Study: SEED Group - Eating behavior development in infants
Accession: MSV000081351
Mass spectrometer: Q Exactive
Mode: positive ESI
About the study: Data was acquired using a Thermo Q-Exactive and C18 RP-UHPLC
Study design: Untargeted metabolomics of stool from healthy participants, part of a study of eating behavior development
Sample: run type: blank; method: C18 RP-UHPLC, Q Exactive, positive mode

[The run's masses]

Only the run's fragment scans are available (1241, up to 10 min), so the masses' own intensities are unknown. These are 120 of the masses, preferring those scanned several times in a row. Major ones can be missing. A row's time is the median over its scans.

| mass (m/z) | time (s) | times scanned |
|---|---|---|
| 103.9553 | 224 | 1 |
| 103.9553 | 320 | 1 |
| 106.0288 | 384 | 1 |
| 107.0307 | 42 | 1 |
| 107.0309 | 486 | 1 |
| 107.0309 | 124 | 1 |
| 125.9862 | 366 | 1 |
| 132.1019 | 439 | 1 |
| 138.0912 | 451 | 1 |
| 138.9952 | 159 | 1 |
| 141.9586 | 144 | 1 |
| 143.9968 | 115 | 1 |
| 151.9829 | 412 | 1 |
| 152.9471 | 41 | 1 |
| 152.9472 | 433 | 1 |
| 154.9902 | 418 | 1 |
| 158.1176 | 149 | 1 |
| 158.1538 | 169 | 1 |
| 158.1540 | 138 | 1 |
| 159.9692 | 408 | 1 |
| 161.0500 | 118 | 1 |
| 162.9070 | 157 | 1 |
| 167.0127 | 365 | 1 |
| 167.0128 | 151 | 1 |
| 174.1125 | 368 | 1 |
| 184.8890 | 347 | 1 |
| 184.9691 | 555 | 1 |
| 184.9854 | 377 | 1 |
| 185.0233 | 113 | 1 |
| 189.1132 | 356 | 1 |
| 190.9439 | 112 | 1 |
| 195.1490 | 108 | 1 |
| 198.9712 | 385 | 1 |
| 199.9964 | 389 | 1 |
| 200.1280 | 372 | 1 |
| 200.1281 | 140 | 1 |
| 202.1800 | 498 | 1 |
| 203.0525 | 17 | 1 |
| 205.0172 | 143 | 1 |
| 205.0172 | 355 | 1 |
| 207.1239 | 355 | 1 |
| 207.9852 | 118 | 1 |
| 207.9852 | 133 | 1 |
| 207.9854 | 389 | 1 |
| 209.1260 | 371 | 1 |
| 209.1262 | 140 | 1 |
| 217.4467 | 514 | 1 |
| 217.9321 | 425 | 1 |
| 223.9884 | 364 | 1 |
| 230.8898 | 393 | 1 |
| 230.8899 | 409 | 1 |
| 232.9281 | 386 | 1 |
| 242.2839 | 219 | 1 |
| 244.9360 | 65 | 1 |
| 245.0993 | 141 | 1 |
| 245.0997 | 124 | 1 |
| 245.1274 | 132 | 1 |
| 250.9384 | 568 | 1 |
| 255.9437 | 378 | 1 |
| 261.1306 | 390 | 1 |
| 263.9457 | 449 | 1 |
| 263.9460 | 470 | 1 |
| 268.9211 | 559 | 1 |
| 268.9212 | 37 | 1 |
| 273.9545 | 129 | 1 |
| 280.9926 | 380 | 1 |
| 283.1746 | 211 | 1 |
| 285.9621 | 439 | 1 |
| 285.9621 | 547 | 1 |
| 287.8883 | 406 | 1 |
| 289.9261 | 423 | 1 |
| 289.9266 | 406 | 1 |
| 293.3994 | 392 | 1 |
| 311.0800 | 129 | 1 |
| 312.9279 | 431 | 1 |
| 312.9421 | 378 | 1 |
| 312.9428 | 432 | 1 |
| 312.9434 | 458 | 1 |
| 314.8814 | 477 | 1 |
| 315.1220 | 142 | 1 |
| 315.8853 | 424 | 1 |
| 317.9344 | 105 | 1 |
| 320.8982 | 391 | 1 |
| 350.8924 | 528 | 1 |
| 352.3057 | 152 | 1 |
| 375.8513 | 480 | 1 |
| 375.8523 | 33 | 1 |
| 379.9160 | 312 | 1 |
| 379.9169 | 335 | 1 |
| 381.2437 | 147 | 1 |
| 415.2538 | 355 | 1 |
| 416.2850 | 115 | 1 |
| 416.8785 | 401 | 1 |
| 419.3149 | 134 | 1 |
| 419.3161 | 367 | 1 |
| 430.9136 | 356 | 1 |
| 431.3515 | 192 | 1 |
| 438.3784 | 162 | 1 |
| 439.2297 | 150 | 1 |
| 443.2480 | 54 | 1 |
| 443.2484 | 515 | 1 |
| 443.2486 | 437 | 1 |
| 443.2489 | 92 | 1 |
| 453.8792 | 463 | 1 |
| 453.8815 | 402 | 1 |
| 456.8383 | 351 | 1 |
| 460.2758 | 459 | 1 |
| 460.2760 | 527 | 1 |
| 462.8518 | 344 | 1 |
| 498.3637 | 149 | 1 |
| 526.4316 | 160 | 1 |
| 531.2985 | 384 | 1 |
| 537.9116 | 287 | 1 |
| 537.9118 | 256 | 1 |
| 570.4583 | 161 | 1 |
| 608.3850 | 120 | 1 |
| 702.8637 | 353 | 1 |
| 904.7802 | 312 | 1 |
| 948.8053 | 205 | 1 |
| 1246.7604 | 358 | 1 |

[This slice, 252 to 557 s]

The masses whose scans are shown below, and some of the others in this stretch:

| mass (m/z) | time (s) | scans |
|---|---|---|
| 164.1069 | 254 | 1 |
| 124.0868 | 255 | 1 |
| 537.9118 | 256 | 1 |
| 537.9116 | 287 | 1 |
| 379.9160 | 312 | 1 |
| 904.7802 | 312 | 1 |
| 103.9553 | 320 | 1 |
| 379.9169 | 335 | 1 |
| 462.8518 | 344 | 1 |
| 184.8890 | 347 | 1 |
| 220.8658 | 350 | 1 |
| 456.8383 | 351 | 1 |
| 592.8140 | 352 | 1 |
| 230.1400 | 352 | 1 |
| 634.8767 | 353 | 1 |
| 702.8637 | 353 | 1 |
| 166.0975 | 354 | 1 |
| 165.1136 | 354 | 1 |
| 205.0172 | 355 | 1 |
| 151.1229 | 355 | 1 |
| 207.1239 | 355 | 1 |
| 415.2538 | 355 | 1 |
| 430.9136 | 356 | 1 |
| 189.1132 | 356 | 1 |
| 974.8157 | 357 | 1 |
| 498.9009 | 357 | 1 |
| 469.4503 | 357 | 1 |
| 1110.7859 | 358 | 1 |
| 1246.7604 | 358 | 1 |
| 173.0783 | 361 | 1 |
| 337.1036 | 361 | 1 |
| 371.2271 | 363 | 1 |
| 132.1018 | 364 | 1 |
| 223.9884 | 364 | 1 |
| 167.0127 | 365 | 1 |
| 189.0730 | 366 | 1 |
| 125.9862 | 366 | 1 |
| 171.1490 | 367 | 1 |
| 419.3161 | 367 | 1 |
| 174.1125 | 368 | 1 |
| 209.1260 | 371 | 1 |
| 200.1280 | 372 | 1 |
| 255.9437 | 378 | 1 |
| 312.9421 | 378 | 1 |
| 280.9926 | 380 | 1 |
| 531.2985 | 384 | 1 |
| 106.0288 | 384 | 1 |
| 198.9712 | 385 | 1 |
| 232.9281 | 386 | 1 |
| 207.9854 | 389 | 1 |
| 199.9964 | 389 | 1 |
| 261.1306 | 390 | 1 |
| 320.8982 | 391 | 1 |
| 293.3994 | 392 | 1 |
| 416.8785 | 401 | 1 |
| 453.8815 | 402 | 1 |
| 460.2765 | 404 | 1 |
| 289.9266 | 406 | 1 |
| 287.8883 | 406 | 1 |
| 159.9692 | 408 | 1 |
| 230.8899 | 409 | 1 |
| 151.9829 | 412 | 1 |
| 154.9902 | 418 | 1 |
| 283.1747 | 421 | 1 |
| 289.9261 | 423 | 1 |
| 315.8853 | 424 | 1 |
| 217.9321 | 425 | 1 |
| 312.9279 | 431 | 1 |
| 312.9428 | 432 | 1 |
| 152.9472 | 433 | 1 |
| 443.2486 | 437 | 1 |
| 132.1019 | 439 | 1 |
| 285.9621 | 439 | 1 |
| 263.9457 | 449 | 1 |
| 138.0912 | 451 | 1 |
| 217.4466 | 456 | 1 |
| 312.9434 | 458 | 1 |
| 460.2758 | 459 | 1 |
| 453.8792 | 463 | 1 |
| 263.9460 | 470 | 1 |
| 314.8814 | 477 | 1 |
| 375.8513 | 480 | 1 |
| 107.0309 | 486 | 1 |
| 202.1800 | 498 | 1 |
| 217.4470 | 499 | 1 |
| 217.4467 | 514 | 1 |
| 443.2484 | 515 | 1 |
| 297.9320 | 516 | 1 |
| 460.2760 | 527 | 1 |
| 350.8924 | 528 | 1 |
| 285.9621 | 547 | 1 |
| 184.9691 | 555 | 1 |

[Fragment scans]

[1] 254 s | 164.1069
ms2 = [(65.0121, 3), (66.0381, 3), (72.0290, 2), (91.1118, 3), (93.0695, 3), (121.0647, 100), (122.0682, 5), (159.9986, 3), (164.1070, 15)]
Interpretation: Ion formula C10H14NO+; adduct and structure open.
Peaks: 164.1070 = C10H14NO+ (precursor); 121.0647 = C8H9O+ (C2H5N lost)

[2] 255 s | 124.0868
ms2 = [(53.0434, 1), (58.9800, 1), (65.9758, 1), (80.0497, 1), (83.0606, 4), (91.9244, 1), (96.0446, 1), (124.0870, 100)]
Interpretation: Ion formula C6H10N3+; adduct and structure open.
Peaks: 124.0870 = C6H10N3+ (precursor); 83.0606 = C4H7N2+ (C2H3N lost); 80.0497 = C5H6N+ (CH4N2 lost)

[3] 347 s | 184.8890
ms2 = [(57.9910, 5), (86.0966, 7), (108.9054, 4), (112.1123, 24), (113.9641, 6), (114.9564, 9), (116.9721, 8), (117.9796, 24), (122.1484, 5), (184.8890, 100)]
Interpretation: Reads as inorganic or metal-containing ion. A better scan would help confirm this.

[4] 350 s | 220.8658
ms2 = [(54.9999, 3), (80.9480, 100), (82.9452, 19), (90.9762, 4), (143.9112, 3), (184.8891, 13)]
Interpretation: Reads as inorganic or metal-containing ion.

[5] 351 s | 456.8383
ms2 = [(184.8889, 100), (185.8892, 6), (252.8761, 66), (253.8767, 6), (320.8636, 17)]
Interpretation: Reads as inorganic or metal-containing ion.

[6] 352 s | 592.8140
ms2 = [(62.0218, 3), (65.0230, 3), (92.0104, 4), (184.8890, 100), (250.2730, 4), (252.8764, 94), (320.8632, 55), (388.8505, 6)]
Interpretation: Reads as inorganic or metal-containing ion.

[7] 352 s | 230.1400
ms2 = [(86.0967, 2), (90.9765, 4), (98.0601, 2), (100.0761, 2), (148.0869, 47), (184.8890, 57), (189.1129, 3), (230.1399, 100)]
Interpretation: Ion formula C12H16N5+; adduct and structure open. A better scan would help confirm this.

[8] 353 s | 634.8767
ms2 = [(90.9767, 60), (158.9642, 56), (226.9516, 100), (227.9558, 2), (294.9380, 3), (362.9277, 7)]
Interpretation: Reads as salt cluster ion.

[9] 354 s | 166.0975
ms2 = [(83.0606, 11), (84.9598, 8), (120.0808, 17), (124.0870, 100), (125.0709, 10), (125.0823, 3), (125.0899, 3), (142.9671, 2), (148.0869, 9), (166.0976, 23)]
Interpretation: C8H12N3O+; most likely C8H11N3O as [M+H]+. No structure assigned.
Peaks: 166.0976 = C8H12N3O+ (precursor); 148.0869 = C8H10N3+ (H2O lost); 125.0709 = C6H9N2O+ (C2H3N lost); 124.0870 = C6H10N3+ (C2H2O lost); 83.0606 = C4H7N2+ (C4H5NO lost)

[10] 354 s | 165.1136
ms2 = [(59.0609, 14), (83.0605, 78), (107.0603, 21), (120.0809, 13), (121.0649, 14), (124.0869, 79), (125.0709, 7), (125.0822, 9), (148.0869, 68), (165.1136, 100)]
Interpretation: Ion formula C8H13N4+; adduct and structure open.
Peaks: 165.1136 = C8H13N4+ (precursor); 148.0869 = C8H10N3+ (NH3 lost); 125.0822 = C5H9N4+ (C3H4 lost); 124.0869 = C6H10N3+ (C2H3N lost); 107.0603 = C6H7N2+ (C2H6N2 lost); 83.0605 = C4H7N2+ (C4H6N2 lost); 59.0609 = C2H7N2+

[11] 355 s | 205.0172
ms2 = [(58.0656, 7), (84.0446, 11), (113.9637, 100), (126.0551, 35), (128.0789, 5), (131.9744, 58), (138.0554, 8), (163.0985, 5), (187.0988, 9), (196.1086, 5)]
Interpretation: Reads as inorganic or metal-containing ion. A better scan would help confirm this.

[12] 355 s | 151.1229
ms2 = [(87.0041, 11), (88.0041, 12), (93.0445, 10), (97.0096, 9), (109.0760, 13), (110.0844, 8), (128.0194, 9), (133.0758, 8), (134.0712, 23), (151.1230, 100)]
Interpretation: Ion formula probably C9H15N2+. The call may need more than this one scan.

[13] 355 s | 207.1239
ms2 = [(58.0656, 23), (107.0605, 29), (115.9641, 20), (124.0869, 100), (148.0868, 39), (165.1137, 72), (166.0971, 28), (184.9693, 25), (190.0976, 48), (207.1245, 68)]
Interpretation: Ion formula C10H15N4O+; adduct and structure open.
Peaks: 207.1245 = C10H15N4O+ (precursor); 190.0976 = C10H12N3O+ (NH3 lost); 166.0971 = C8H12N3O+ (C2H3N lost); 165.1137 = C8H13N4+ (C2H2O lost); 148.0868 = C8H10N3+ (C2H5NO lost); 124.0869 = C6H10N3+ (C4H5NO lost); 107.0605 = C6H7N2+; 58.0656 = C3H8N+

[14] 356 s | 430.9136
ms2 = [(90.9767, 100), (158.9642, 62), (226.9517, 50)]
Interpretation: Reads as salt cluster ion.

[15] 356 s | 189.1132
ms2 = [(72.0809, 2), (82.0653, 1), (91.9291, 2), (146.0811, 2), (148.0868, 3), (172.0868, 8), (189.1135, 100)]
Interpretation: Ion formula C10H13N4+; adduct and structure open.
Peaks: 189.1135 = C10H13N4+ (precursor); 172.0868 = C10H10N3+ (NH3 lost); 148.0868 = C8H10N3+ (C2H3N lost); 82.0653 = C5H8N+; 72.0809 = C4H10N+

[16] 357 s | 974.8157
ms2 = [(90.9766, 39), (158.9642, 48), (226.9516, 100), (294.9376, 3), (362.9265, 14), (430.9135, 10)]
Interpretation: Reads as salt cluster ion.

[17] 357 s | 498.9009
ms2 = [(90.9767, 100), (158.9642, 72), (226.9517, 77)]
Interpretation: Reads as salt cluster ion.

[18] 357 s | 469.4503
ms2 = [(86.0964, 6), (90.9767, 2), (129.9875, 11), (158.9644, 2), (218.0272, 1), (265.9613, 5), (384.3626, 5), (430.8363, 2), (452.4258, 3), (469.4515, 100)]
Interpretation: Precursor loses NH3 to 452.4258. Small ions: 86.0964 C5H12N+. Often a marker: 86.0964 (leucine or isoleucine immonium); isomers are possible. No formula scored well. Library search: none.

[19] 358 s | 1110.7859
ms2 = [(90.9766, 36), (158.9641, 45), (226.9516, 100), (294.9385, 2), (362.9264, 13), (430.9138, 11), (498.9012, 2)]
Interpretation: Reads as salt cluster ion.

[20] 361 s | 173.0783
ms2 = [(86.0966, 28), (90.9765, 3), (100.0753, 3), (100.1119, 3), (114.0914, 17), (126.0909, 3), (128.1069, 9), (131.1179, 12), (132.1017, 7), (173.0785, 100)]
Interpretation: No formula scored well. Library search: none.

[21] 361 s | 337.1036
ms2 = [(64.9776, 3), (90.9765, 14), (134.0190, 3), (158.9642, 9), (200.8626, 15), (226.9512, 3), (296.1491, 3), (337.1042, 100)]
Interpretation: Ion formula probably C18H18NaO5+. This ion alone may not settle the call.

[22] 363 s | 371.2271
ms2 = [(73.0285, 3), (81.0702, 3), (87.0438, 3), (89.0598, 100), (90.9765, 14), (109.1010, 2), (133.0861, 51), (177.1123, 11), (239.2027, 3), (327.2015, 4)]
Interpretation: [M+H]+ of C16H34O9: Octaethylene glycol, OCCOCCOCCOCCOCCOCCOCCOCCO. Likely class: Organooxygen compounds.
Peaks: 327.2015 = C14H31O8+ (C2H4O lost); 177.1123 = C8H17O4+ (*CCOCCOCCOCCO); 133.0861 = C6H13O3+ (*CCOCCOCCO); 89.0598 = C4H9O2+ (*CCOCCO)
Possible structures for C16H34O9 [M+H]+ (probability): Octaethylene glycol, OCCOCCOCCOCCOCCOCCOCCOCCO, p=0.91; other, p=0.09

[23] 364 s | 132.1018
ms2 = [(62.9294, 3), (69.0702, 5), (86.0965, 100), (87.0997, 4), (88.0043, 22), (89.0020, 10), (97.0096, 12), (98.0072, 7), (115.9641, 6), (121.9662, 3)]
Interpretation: C6H14NO2+; most likely C6H13NO2 as [M+H]+. No structure assigned.
Peaks: 86.0965 = C5H12N+ (CH2O2 lost); 69.0702 = C5H9+ (CH5NO2 lost)
Possible structures for C6H13NO2 [M+H]+ (probability): Leucine, CC(C)CC(N)C(=O)O, p=0.12; Isoleucine, CCC(C)C(N)C(=O)O, p=0.06; Norleucine, CCCCC(N)C(=O)O, p=0.04; other, p=0.78

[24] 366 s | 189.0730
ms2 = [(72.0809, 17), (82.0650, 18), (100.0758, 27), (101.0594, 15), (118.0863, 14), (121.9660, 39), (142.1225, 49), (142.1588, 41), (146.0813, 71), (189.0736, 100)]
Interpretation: Small ions: 82.0650 C5H8N+. No formula scored well. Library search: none.

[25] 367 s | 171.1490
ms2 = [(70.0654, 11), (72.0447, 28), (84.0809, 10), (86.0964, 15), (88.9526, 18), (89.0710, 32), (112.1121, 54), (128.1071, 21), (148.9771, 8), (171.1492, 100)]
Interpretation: C9H19N2O+; most likely C9H18N2O as [M+H]+. No structure assigned.
Peaks: 171.1492 = C9H19N2O+ (precursor); 128.1071 = C7H14NO+ (C2H5N lost); 112.1121 = C7H14N+ (C2H5NO lost); 89.0710 = C3H9N2O+ (C6H10 lost); 86.0964 = C5H12N+ (C4H7NO lost); 84.0809 = C5H10N+ (C4H9NO lost); 72.0447 = C3H6NO+ (C6H13N lost); 70.0654 = C4H8N+
Possible structures for C9H18N2O [M+H]+ (probability): 3-(cyclohexylamino)propanamide, NC(=O)CCNC1CCCCC1, p=0.15; other, p=0.85

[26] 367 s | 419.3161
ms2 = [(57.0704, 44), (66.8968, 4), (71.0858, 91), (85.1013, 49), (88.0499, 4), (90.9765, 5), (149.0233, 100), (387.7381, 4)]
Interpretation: Candidate ion formulas, none certain: C26H43O4+, score 0.71. Top candidate: [M+H]+ of C26H42O4. Under C26H43O4+: assigned product ions: 149.0233 C8H5O3+, 85.1013 C6H13+, 71.0858 C5H11+, 57.0704 C4H9+. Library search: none.

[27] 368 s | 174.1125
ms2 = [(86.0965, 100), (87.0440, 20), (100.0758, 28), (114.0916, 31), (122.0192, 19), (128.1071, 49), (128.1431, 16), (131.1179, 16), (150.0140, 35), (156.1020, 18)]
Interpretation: C8H16NO3+; most likely C8H15NO3 as [M+H]+. No structure assigned.
Peaks: 156.1020 = C8H14NO2+ (H2O lost); 128.1071 = C7H14NO+ (CH2O2 lost); 114.0916 = C6H12NO+ (C2H4O2 lost); 100.0758 = C5H10NO+ (C3H6O2 lost); 87.0440 = C4H7O2+ (C4H9NO lost); 86.0965 = C5H12N+ (C3H4O3 lost)

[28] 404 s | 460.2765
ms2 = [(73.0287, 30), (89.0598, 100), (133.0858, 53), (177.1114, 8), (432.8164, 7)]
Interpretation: C19H42NO11+; most likely C19H38O11 as [M+NH4]+. No structure assigned.
Peaks: 177.1114 = C8H17O4+; 133.0858 = C6H13O3+; 89.0598 = C4H9O2+; 73.0287 = C3H5O2+
Possible structures for C19H38O11 [M+NH4]+ (probability): O=COCCOCCOCCOCCOCCOCCOCCOCCOCCO (in silico), p=0.21; other, p=0.79

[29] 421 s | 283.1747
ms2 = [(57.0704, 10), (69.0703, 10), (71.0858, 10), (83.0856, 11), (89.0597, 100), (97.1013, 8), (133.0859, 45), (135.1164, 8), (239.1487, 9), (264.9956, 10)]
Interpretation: Hexaethylene glycol, OCCOCCOCCOCCOCCOCCO or a close isomer (C12H26O7, [M+H]+).
Peaks: 239.1487 = C10H23O6+ (C2H4O lost); 135.1164 = C10H15+; 133.0859 = C6H13O3+; 97.1013 = C7H13+; 89.0597 = C4H9O2+; 83.0856 = C6H11+; 71.0858 = C5H11+; 69.0703 = C5H9+; 57.0704 = C4H9+
Possible structures for C12H26O7 [M+H]+ (probability): Hexaethylene glycol, OCCOCCOCCOCCOCCOCCO, p=0.46; other, p=0.54

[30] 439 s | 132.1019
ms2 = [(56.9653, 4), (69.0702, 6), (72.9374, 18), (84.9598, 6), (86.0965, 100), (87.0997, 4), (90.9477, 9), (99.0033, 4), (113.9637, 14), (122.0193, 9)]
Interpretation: C6H14NO2+; most likely C6H13NO2 as [M+H]+. No structure assigned.
Peaks: 86.0965 = C5H12N+ (CH2O2 lost); 69.0702 = C5H9+ (CH5NO2 lost)
Possible structures for C6H13NO2 [M+H]+ (probability): Leucine, CC(C)CC(N)C(=O)O, p=0.14; Isoleucine, CCC(C)C(N)C(=O)O, p=0.12; Norleucine, CCCCC(N)C(=O)O, p=0.05; other, p=0.69

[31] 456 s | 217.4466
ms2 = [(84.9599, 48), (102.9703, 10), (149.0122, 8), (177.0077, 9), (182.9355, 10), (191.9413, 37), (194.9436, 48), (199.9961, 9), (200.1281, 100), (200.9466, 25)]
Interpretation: No formula scored well. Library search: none.

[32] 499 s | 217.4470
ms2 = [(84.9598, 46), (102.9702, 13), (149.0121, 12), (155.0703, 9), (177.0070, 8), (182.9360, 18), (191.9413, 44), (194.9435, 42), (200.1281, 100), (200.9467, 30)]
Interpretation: No formula scored well. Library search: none.

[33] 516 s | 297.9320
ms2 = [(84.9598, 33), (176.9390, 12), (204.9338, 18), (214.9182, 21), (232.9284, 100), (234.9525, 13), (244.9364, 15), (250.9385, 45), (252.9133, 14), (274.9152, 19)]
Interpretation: Reads as inorganic or metal-containing ion.

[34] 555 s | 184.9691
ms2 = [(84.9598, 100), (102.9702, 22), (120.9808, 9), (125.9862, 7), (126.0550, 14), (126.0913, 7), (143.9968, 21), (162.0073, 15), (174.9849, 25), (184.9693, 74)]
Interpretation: No formula scored well. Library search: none.

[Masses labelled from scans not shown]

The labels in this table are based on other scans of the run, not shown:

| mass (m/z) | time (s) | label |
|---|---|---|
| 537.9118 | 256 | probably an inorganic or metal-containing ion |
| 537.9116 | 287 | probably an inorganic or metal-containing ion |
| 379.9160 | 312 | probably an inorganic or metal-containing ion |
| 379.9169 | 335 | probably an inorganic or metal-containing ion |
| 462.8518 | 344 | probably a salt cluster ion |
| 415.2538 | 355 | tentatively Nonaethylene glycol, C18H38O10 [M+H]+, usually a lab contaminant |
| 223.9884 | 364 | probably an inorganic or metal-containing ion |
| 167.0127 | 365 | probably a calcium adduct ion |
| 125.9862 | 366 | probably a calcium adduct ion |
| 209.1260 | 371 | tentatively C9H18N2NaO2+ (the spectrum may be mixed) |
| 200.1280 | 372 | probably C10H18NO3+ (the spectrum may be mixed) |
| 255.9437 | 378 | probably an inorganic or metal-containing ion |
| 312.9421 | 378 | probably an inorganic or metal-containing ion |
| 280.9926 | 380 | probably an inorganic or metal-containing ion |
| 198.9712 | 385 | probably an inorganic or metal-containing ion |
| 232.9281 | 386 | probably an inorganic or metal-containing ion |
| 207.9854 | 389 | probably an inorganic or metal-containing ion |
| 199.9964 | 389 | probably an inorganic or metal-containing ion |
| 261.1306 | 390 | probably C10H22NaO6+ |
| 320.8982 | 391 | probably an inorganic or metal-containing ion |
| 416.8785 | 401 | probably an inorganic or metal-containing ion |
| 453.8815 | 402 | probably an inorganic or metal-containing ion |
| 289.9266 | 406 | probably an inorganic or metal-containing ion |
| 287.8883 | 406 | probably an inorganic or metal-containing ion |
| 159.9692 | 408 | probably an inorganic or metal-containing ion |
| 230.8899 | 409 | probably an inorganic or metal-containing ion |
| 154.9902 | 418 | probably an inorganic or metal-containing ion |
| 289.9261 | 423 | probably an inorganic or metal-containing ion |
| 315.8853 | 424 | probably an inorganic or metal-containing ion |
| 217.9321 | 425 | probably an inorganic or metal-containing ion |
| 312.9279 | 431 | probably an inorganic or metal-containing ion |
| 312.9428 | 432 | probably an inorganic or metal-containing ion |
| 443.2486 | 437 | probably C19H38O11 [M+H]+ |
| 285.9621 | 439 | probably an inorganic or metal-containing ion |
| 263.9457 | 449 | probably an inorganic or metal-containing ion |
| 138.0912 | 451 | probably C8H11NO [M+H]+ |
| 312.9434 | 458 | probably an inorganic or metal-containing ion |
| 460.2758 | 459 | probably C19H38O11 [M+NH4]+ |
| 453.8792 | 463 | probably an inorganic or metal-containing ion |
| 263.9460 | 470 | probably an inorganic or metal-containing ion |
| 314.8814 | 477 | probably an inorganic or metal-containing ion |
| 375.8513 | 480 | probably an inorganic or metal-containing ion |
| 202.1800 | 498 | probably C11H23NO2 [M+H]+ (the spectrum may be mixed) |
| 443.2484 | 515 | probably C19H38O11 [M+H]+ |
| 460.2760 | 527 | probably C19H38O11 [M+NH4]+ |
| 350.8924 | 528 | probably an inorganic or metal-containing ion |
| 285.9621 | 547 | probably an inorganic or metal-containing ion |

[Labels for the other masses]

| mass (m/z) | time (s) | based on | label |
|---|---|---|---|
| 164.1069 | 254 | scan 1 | C10H14NO+ |
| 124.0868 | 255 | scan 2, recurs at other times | C6H10N3+ (perhaps background, or a peak's tail) |
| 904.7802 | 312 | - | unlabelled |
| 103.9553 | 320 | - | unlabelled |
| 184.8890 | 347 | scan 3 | probably an inorganic or metal-containing ion |
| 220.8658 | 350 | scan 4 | probably an inorganic or metal-containing ion |
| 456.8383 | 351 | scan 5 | probably an inorganic or metal-containing ion |
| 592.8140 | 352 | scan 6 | probably an inorganic or metal-containing ion |
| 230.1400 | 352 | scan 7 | probably C12H16N5+ |
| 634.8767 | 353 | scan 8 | probably a salt cluster ion |
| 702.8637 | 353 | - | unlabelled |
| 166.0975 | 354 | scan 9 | probably C8H11N3O [M+H]+ |
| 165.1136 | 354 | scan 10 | C8H13N4+ |
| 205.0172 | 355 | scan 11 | probably an inorganic or metal-containing ion |
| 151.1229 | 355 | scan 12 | tentatively C9H15N2+ |
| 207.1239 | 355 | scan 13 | C10H15N4O+ |
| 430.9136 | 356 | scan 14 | probably a salt cluster ion |
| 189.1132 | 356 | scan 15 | C10H13N4+ |
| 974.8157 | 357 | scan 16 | probably a salt cluster ion |
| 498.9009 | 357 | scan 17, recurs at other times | probably a salt cluster ion (perhaps background, or a peak's tail) |
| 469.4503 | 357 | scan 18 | unlabelled |
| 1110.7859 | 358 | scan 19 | probably a salt cluster ion |
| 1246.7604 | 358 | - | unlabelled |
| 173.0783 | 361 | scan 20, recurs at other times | unlabelled (perhaps background, or a peak's tail) |
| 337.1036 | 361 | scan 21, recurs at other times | tentatively C18H18NaO5+ (perhaps background, or a peak's tail) |
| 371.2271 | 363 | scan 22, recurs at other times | Octaethylene glycol, C16H34O9 [M+H]+, usually a lab contaminant (perhaps background, or a peak's tail) |
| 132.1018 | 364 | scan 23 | probably C6H13NO2 [M+H]+ |
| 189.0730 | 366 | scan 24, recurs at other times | unlabelled (perhaps background, or a peak's tail) |
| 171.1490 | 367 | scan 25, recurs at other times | probably C9H18N2O [M+H]+ (perhaps background, or a peak's tail) |
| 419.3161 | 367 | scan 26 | unlabelled |
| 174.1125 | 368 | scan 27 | probably C8H15NO3 [M+H]+ |
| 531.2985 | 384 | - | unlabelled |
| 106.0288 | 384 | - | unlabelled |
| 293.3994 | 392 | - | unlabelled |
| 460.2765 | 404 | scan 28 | probably C19H38O11 [M+NH4]+ |
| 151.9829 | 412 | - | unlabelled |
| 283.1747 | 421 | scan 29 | Hexaethylene glycol or an isomer, C12H26O7 [M+H]+, usually a lab contaminant |
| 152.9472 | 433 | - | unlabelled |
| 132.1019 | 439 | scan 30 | probably C6H13NO2 [M+H]+ |
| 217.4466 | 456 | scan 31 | unlabelled |
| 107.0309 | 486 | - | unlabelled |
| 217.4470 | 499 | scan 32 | unlabelled |
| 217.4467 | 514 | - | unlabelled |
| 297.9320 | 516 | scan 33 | probably an inorganic or metal-containing ion |
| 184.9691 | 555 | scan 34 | unlabelled |